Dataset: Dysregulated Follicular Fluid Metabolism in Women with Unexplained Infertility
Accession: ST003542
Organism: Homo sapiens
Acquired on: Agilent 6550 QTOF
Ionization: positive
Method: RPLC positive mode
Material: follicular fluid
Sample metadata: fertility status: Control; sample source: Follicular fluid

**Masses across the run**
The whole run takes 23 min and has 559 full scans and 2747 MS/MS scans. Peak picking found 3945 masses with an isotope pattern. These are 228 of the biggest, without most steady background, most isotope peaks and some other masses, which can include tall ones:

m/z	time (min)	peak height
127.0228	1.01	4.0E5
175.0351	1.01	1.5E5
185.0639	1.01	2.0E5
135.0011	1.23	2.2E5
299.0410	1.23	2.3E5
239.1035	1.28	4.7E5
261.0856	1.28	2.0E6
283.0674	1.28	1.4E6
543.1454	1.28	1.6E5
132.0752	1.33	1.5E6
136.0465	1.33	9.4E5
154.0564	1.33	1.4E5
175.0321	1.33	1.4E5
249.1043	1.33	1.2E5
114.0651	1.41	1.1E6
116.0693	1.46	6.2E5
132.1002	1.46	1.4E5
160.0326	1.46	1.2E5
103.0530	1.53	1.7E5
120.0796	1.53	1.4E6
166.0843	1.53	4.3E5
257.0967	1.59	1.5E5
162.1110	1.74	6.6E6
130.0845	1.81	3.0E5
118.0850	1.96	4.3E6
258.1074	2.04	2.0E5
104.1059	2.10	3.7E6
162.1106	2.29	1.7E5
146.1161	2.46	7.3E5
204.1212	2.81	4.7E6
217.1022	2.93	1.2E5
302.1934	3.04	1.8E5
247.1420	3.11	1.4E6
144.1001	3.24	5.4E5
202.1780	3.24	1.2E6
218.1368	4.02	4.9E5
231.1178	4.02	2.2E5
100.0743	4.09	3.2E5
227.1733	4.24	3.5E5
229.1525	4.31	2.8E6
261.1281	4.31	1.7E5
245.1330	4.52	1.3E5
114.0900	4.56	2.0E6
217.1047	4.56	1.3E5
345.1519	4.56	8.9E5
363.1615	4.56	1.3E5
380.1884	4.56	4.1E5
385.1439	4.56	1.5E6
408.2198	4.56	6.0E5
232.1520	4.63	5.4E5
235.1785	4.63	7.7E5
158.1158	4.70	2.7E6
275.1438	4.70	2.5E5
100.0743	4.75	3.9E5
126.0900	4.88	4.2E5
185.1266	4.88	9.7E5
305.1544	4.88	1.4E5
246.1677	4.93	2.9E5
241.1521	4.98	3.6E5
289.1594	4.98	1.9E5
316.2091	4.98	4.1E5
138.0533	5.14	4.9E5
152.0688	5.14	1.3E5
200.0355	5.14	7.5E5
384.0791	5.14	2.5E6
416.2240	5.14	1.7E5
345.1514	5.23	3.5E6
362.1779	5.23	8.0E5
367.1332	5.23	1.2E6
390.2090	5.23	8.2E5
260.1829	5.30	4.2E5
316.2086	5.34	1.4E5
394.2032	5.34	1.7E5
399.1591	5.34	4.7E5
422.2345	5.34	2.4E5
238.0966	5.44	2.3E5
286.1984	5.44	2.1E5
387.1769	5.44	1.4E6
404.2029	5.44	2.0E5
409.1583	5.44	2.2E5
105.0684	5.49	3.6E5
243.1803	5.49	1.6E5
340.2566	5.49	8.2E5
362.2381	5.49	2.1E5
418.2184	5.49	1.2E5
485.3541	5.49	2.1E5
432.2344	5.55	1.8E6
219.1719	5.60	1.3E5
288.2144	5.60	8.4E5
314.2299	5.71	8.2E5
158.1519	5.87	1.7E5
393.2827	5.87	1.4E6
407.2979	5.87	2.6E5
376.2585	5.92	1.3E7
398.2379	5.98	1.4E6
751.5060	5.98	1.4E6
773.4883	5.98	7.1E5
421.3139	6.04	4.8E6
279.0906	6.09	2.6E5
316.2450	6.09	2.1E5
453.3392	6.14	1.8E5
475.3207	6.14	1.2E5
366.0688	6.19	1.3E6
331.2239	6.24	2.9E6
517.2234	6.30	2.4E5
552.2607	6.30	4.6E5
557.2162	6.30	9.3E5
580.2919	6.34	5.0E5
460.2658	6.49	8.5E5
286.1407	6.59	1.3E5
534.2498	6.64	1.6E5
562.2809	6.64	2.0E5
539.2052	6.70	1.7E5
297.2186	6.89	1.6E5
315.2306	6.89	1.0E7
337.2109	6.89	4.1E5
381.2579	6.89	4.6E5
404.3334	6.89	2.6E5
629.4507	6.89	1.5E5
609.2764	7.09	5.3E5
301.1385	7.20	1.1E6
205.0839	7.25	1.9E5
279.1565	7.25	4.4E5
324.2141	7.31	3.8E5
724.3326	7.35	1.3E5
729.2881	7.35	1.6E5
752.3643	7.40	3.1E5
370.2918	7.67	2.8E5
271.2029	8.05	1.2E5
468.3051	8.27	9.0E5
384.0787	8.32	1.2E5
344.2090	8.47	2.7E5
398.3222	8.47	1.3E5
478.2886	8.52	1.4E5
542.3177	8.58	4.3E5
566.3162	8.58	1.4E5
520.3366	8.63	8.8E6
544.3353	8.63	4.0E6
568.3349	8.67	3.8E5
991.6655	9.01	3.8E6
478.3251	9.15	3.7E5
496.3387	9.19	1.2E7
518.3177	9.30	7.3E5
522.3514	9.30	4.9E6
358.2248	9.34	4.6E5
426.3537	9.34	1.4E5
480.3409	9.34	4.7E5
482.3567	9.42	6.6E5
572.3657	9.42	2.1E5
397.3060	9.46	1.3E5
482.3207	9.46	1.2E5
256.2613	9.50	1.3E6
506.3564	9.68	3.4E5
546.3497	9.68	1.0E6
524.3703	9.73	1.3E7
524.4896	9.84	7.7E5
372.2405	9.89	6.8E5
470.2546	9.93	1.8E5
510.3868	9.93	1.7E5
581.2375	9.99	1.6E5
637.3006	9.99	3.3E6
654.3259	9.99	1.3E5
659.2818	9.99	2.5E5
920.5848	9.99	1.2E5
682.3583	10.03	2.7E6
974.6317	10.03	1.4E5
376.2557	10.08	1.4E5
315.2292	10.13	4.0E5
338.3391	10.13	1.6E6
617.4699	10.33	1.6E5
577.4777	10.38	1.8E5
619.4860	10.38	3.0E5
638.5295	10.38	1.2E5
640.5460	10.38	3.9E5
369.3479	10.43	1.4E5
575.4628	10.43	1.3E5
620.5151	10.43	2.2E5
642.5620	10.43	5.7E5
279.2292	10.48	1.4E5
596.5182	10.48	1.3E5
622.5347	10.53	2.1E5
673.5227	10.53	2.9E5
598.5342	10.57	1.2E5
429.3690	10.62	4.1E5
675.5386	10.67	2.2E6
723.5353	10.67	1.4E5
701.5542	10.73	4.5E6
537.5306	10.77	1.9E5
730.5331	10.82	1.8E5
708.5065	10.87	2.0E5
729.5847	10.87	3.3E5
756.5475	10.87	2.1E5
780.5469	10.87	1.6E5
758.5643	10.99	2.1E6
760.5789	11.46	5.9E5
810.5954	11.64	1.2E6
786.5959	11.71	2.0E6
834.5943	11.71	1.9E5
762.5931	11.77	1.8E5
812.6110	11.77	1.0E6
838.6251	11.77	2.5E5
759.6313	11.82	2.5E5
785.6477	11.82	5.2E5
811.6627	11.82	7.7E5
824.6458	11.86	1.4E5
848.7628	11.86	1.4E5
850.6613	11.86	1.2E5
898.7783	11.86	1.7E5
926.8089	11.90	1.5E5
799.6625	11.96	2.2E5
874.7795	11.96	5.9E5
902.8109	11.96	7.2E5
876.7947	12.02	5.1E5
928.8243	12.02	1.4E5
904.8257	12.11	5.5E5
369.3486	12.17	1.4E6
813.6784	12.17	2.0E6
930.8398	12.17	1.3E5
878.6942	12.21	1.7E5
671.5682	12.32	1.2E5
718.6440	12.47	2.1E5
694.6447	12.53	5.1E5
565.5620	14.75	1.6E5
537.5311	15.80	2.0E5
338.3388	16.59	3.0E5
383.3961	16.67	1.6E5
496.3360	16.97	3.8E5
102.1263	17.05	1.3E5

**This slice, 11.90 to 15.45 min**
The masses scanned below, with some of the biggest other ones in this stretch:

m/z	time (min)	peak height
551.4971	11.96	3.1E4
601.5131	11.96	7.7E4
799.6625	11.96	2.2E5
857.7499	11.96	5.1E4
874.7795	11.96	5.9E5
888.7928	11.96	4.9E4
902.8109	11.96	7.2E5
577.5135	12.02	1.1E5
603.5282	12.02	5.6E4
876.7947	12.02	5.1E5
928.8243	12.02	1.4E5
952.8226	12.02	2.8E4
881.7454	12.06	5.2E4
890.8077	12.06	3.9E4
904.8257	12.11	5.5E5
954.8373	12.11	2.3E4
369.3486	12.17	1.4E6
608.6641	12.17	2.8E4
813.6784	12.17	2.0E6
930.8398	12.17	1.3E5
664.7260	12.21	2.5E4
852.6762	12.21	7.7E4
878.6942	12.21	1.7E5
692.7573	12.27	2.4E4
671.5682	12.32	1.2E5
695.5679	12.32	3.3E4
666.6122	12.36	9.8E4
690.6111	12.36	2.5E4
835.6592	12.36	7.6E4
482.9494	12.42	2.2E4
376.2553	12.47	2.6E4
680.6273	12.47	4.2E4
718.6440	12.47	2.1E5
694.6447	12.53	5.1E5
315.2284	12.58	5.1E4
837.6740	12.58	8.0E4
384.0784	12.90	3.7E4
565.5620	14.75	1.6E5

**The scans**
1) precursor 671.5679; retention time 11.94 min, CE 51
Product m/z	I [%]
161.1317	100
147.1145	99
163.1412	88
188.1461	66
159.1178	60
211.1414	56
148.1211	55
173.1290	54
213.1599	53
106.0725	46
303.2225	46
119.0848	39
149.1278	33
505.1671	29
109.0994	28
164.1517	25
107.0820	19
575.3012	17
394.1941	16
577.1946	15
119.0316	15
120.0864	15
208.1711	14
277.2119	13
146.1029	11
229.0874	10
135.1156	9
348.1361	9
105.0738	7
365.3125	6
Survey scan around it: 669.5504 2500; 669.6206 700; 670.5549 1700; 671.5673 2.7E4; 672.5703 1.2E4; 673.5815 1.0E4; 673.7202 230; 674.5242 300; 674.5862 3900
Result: Ion formula C45H76NaO2+; adduct and structure open. Another ion of the same compound would help confirm this.

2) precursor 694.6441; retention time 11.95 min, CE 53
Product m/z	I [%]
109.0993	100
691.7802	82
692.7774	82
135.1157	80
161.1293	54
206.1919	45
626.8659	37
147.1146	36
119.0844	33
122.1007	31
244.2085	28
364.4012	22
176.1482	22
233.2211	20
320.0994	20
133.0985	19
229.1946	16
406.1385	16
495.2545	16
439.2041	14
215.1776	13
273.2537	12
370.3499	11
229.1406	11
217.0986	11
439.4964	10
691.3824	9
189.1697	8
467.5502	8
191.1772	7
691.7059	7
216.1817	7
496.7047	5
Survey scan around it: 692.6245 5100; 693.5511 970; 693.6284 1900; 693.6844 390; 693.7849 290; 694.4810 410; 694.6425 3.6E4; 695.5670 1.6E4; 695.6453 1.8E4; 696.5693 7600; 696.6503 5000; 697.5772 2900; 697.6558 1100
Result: Ion C47H84NO2+, likely [M+NH4]+ of C47H80O2; structure open. Some main peaks are unassigned, so the spectrum may be mixed.

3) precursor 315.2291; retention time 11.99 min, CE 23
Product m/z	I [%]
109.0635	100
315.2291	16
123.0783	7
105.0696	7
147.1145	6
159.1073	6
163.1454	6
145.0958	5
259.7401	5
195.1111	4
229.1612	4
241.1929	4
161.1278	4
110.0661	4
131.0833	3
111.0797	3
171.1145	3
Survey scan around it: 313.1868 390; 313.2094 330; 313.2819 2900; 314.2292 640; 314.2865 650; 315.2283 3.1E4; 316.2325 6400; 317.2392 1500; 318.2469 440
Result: [M+H]+ of C21H30O2; best candidate, uncertain: progesterone, CC(=O)C1CCC2C3CCC4=CC(=O)CCC4(C)C3CCC12C. (p = 0.56). Class: Steroids and steroid derivatives.
Assigned peaks:
- m/z 105.0696 C8H9+
- m/z 109.0635 C7H9O+
- m/z 123.0783 C8H11O+
- m/z 147.1145 C11H15+
- m/z 163.1454 C12H19+
- m/z 241.1929 C18H25+ (C3H6O2 lost)
- m/z 315.2291 C21H31O2+ (precursor)
Candidates for C21H30O2 [M+H]+, with the chance of each:
- progesterone, CC(=O)C1CCC2C3CCC4=CC(=O)CCC4(C)C3CCC12C 0.56
- C=C1CCC(O)CC1=CC=C1CCCC2(C)C(C(C)=O)CCC12 0.08
- CC(=O)C1CCC2C1CCC1(C)C2CCC2=CC(=O)CCC21C 0.07
- CC(C)C12CCC3C(CCC4=CC(=O)CCC43C)C1CCC2=O 0.04
- other 0.25

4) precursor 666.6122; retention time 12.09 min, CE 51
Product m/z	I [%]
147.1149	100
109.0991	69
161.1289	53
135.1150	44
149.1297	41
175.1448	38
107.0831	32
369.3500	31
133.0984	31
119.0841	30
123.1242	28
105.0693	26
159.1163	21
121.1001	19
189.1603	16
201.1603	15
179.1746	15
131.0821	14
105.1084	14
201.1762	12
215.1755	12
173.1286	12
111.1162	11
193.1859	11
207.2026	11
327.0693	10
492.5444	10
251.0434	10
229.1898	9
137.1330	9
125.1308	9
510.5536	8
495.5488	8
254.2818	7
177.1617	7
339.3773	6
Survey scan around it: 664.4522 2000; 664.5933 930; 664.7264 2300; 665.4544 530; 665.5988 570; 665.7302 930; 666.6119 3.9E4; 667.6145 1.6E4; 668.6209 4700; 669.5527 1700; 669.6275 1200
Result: Best ion formula, uncertain: C45H80NO2+. This scan alone may not settle the call.

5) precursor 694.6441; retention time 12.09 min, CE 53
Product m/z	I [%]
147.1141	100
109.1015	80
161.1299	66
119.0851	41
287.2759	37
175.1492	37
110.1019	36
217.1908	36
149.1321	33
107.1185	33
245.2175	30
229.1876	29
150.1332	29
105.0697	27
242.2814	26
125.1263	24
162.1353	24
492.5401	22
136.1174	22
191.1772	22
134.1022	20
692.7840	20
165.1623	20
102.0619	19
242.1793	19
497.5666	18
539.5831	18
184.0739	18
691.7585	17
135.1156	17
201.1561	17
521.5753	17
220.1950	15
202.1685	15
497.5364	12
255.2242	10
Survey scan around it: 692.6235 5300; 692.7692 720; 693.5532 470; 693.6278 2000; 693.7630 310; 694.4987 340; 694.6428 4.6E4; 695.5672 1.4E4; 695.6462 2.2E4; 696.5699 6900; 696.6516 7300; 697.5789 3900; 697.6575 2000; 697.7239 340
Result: Best ion formula, uncertain: C47H84NO2+. This scan alone may not settle the call. Some main peaks are unassigned, so the spectrum may be mixed.

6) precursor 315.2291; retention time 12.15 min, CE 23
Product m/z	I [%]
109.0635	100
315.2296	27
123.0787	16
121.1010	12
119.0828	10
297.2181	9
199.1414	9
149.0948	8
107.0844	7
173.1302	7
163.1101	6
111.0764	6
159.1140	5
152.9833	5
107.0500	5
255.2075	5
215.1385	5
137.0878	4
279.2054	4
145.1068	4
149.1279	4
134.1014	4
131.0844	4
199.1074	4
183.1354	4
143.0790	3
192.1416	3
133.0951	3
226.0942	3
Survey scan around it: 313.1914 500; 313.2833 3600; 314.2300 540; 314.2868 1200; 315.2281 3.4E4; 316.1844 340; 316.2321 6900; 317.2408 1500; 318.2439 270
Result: [M+H]+ of C21H30O2; best candidate, uncertain: progesterone, CC(=O)C1CCC2C3CCC4=CC(=O)CCC4(C)C3CCC12C. (p = 0.55). Class: Steroids and steroid derivatives.
Assigned peaks:
- m/z 107.0844 C8H11+
- m/z 109.0635 C7H9O+
- m/z 123.0787 C8H11O+
- m/z 149.0948 C10H13O+
- m/z 159.1140 C12H15+
- m/z 163.1101 C11H15O+
- m/z 173.1302 C13H17+
- m/z 255.2075 C19H27+ (C2H4O2 lost)
- m/z 297.2181 C21H29O+ (H2O lost)
- m/z 315.2296 C21H31O2+ (precursor)
Candidates for C21H30O2 [M+H]+, with the chance of each:
- progesterone, CC(=O)C1CCC2C3CCC4=CC(=O)CCC4(C)C3CCC12C 0.55
- C=C1CCC(O)CC1=CC=C1CCCC2(C)C(C(C)=O)CCC12 0.08
- CC(=O)C1CCC2C1CCC1(C)C2CCC2=CC(=O)CCC21C 0.07
- CC(C)C12CCC3C(CCC4=CC(=O)CCC43C)C1CCC2=O 0.04
- other 0.26

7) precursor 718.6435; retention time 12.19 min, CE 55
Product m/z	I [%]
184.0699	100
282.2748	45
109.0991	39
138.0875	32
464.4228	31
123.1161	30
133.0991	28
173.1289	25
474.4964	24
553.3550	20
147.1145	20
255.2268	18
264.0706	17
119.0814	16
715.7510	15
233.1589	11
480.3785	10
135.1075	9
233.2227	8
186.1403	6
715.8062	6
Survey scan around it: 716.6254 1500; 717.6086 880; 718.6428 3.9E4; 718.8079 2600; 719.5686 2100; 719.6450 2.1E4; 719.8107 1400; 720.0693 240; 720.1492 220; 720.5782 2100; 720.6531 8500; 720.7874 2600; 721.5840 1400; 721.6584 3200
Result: Low-mass fragments fit 147.1145 C11H15+, 133.0991 C10H13+, 123.1161 C9H15+, 109.0991 C8H13+. No formula scored well. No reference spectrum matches.

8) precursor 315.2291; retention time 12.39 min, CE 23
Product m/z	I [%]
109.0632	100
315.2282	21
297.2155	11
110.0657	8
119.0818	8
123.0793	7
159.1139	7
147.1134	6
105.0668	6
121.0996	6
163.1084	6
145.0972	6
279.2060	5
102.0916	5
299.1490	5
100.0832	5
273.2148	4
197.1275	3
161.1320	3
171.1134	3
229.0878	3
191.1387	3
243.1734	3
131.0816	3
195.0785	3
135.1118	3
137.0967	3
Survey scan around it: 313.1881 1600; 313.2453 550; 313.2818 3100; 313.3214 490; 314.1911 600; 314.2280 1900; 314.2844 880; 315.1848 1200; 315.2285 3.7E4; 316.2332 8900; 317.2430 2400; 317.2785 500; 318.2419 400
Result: Tentatively progesterone, CC(=O)C1CCC2C3CCC4=CC(=O)CCC4(C)C3CCC12C or a related isomer (C21H30O2, [M+H]+). (p = 0.67). Class: Steroids and steroid derivatives. This scan alone may not settle the call.
Assigned peaks:
- m/z 109.0632 C7H9O+
- m/z 121.0996 C9H13+
- m/z 123.0793 C8H11O+
- m/z 279.2060 C21H27+ (2 H2O lost)
- m/z 315.2282 C21H31O2+ (precursor)
Candidates for C21H30O2 [M+H]+, with the chance of each:
- progesterone, CC(=O)C1CCC2C3CCC4=CC(=O)CCC4(C)C3CCC12C 0.47
- CC(=O)C1CCC2C1CCC1(C)C2CCC2=CC(=O)CCC21C 0.14
- C=C1CCC(O)CC1=CC=C1CCCC2(C)C(C(C)=O)CCC12 0.09
- CC(C)C12CCC3C(CCC4=CC(=O)CCC43C)C1CCC2=O 0.05
- CC(=O)C1CCC2C3CCC4=CCC(=O)CC4(C)C3CCC12C 0.03
- other 0.22

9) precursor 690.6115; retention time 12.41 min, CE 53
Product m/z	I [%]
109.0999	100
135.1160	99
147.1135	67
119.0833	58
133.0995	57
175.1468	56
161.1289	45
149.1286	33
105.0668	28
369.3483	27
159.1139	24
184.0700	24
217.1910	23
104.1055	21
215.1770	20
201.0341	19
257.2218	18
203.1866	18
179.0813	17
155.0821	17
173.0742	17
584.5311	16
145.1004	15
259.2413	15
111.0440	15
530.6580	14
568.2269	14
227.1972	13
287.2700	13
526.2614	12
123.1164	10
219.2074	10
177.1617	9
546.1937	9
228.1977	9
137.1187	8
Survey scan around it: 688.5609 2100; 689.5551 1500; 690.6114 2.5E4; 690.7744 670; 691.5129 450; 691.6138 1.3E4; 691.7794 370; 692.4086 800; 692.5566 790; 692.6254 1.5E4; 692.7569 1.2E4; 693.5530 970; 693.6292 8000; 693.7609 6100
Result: Best ion formula, uncertain: C47H80NO2+. (p = 0.84). Class: Steroids and steroid derivatives.
Assigned peaks:
- m/z 109.0999 C8H13+
- m/z 119.0833 C9H11+
- m/z 133.0995 C10H13+
- m/z 135.1160 C10H15+
- m/z 145.1004 C11H13+
- m/z 175.1468 C13H19+
- m/z 177.1617 C13H21+
- m/z 215.1770 C16H23+
- m/z 219.2074 C16H27+
- m/z 227.1972 C14H27O2+
- m/z 257.2218 C19H29+
- m/z 287.2700 C21H35+
- m/z 369.3483 C27H45+
- m/z 584.5311 C39H70NO2+

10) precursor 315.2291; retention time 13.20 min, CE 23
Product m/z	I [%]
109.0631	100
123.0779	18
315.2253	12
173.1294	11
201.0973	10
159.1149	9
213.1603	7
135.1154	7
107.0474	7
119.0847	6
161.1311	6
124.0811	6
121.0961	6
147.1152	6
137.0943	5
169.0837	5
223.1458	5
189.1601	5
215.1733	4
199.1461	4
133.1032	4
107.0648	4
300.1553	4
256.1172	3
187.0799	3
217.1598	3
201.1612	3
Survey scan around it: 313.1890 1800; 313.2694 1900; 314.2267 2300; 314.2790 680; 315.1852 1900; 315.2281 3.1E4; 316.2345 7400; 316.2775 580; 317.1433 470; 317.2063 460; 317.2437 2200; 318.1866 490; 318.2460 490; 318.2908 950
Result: [M+H]+ of C21H30O2: progesterone, CC(=O)C1CCC2C3CCC4=CC(=O)CCC4(C)C3CCC12C, or an isomer much like it. (p = 0.93). Class: Steroids and steroid derivatives.
Assigned peaks:
- m/z 107.0474 C7H7O+
- m/z 109.0631 C7H9O+
- m/z 119.0847 C9H11+
- m/z 135.1154 C10H15+
- m/z 137.0943 C9H13O+
- m/z 147.1152 C11H15+
- m/z 159.1149 C12H15+
- m/z 161.1311 C12H17+
- m/z 173.1294 C13H17+
- m/z 199.1461 C15H19+
- m/z 213.1603 C16H21+
- m/z 315.2253 C21H31O2+ (precursor)
Candidates for C21H30O2 [M+H]+, with the chance of each:
- progesterone, CC(=O)C1CCC2C3CCC4=CC(=O)CCC4(C)C3CCC12C 0.43
- CC=C1C(O)CC2C3CCC4=CC(=O)CCC4(C)C3CCC12C 0.12
- CCC12CCC3C(CCC4=CC(=O)CCC43C)C1CCC2C=O 0.07
- C=C1CC2(C)C(=CC1=O)CCC1C2CCC2(C)C1CCC2(C)O 0.06
- CC1OC12CCC1C3CCC4=CC(=O)CCC4(C)C3CCC12C 0.05
- other 0.27

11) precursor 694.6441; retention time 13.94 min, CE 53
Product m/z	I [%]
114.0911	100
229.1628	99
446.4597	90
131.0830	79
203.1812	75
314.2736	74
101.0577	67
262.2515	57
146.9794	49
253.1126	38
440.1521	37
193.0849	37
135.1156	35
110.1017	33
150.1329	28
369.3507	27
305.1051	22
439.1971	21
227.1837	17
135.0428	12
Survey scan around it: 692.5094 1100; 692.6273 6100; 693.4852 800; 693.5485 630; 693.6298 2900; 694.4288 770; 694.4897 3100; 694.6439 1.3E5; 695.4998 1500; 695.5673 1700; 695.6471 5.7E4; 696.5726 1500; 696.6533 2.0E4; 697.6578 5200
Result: Best ion formula, uncertain: C47H84NO2+. Some main peaks are unassigned, so the spectrum may be mixed.

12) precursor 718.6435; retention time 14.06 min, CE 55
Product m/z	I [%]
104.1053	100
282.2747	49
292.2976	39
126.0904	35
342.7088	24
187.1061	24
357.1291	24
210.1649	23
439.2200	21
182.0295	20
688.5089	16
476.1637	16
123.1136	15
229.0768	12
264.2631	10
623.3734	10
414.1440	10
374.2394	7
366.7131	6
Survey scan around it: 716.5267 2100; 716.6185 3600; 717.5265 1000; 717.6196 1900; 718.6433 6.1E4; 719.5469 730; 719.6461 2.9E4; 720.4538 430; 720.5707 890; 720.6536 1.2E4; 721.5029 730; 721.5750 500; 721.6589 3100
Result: Best ion formula, uncertain: C49H84NO2+. (p = 0.53).
Assigned peaks:
- m/z 282.2747 C18H36NO+
- m/z 292.2976 C20H38N+

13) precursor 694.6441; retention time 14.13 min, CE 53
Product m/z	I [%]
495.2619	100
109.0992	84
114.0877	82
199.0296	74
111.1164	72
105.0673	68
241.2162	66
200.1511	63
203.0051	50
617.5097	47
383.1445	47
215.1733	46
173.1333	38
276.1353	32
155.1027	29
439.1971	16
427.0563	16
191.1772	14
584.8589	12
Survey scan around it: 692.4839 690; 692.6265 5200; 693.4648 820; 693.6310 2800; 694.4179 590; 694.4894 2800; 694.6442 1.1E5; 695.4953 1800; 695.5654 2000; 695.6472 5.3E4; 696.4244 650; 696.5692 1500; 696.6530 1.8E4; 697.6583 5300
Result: Best ion formula, uncertain: C47H84NO2+. This scan alone may not settle the call. Some main peaks are unassigned, so the spectrum may be mixed.

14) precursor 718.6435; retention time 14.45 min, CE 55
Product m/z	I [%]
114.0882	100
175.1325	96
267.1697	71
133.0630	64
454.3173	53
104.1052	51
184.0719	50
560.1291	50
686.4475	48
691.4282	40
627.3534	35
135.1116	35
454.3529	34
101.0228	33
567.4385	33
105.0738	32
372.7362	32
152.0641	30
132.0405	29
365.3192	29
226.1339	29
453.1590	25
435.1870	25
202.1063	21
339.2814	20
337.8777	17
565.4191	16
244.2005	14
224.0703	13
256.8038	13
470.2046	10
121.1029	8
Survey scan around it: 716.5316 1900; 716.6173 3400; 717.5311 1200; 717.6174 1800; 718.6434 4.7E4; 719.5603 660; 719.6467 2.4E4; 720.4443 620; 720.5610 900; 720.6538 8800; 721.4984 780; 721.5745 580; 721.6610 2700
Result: Low-mass fragments fit 104.1052 C5H14NO+, 101.0228 C4H5O3+. Possible markers: 104.1052 (choline). No formula scored well. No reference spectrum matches.

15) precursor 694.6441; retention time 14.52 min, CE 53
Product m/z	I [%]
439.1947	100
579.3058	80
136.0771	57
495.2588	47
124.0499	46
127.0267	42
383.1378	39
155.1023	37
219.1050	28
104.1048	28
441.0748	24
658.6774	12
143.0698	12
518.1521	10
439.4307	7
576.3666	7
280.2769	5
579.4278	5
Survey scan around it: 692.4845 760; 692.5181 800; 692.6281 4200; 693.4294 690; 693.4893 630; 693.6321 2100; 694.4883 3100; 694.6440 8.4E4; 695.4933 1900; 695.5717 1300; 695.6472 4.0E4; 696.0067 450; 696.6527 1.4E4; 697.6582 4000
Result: Best ion formula, uncertain: C47H84NO2+. This scan alone may not settle the call. Some main peaks are unassigned, so the spectrum may be mixed.

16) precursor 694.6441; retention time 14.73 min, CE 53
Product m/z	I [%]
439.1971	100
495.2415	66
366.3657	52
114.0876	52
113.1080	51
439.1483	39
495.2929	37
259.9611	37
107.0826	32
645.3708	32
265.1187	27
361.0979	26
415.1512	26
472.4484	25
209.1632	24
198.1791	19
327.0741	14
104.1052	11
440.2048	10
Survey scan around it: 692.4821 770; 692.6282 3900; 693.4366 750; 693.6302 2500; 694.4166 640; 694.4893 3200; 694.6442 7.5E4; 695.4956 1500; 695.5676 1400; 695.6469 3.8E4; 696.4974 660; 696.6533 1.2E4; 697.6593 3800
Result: Best ion formula, uncertain: C47H84NO2+. Some main peaks are unassigned, so the spectrum may be mixed.

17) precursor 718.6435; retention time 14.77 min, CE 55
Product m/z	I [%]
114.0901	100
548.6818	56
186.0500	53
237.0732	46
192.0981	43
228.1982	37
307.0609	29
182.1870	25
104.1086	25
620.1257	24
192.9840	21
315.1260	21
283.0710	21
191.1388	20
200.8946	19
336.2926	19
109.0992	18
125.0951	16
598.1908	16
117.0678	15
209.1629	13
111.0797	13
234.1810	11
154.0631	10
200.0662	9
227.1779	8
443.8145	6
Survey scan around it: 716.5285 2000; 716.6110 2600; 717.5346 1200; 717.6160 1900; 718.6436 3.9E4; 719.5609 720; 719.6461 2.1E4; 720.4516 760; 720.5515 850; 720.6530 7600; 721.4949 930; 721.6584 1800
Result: Low-mass fragments fit 125.0951 C8H13O+, 117.0678 C9H9+, 111.0797 C7H11O+, 109.0992 C8H13+. No formula scored well. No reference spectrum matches.

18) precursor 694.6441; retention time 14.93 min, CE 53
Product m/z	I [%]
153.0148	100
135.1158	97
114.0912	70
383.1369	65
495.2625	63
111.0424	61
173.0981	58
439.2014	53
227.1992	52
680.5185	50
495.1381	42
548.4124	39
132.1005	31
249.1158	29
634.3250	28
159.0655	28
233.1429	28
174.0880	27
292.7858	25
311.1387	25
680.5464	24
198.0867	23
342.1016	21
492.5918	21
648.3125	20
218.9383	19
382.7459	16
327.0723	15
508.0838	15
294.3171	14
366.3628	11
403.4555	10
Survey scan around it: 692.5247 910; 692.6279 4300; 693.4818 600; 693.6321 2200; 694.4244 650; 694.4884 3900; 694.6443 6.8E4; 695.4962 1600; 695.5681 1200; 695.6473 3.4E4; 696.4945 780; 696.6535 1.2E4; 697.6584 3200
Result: Best ion formula, uncertain: C47H84NO2+. This scan alone may not settle the call. Some main peaks are unassigned, so the spectrum may be mixed.

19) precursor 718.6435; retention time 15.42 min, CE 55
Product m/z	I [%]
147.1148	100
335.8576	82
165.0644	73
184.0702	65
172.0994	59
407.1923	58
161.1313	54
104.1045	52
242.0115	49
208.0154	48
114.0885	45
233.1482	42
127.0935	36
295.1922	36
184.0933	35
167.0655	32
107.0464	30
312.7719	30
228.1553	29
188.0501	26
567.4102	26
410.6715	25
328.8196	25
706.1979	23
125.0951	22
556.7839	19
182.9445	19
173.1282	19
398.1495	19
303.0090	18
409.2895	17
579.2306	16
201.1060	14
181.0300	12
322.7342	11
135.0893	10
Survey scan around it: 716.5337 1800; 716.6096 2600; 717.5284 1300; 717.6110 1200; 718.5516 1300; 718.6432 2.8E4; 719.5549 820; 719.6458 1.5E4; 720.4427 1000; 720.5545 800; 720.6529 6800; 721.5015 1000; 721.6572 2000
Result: Low-mass fragments fit 161.1313 C12H17+, 147.1148 C11H15+, 135.0893 C8H11N2+, 125.0951 C8H13O+. No formula scored well. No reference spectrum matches.

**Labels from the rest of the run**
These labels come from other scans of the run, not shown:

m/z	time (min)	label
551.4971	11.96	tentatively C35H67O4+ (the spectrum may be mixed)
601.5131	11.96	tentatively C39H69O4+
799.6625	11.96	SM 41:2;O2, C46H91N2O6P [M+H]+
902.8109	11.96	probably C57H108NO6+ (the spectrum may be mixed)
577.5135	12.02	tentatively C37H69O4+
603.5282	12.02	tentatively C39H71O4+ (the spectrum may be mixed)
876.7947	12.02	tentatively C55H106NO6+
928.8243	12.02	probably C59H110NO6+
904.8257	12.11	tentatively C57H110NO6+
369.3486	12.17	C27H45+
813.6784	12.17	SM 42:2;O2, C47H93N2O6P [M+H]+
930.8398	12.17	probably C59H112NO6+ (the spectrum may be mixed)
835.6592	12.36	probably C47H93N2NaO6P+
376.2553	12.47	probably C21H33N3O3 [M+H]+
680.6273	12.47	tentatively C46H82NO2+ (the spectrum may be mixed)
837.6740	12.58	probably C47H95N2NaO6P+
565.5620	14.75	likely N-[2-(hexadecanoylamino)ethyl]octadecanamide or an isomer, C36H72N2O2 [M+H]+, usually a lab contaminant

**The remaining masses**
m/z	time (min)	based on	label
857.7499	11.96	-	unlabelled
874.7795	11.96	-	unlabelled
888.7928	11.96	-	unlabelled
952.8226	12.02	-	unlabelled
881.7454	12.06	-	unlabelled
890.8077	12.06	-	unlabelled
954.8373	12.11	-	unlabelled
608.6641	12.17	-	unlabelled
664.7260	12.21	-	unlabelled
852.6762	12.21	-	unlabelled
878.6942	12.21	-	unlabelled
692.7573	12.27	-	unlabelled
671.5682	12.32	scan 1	probably C45H76NaO2+
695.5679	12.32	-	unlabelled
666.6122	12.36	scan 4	tentatively C45H80NO2+
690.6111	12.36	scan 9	tentatively C47H80NO2+
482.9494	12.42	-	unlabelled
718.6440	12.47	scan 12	tentatively C49H84NO2+
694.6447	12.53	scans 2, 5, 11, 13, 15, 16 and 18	probably C47H80O2 [M+NH4]+ (the spectrum may be mixed)
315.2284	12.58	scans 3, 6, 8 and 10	progesterone or an isomer, C21H30O2 [M+H]+
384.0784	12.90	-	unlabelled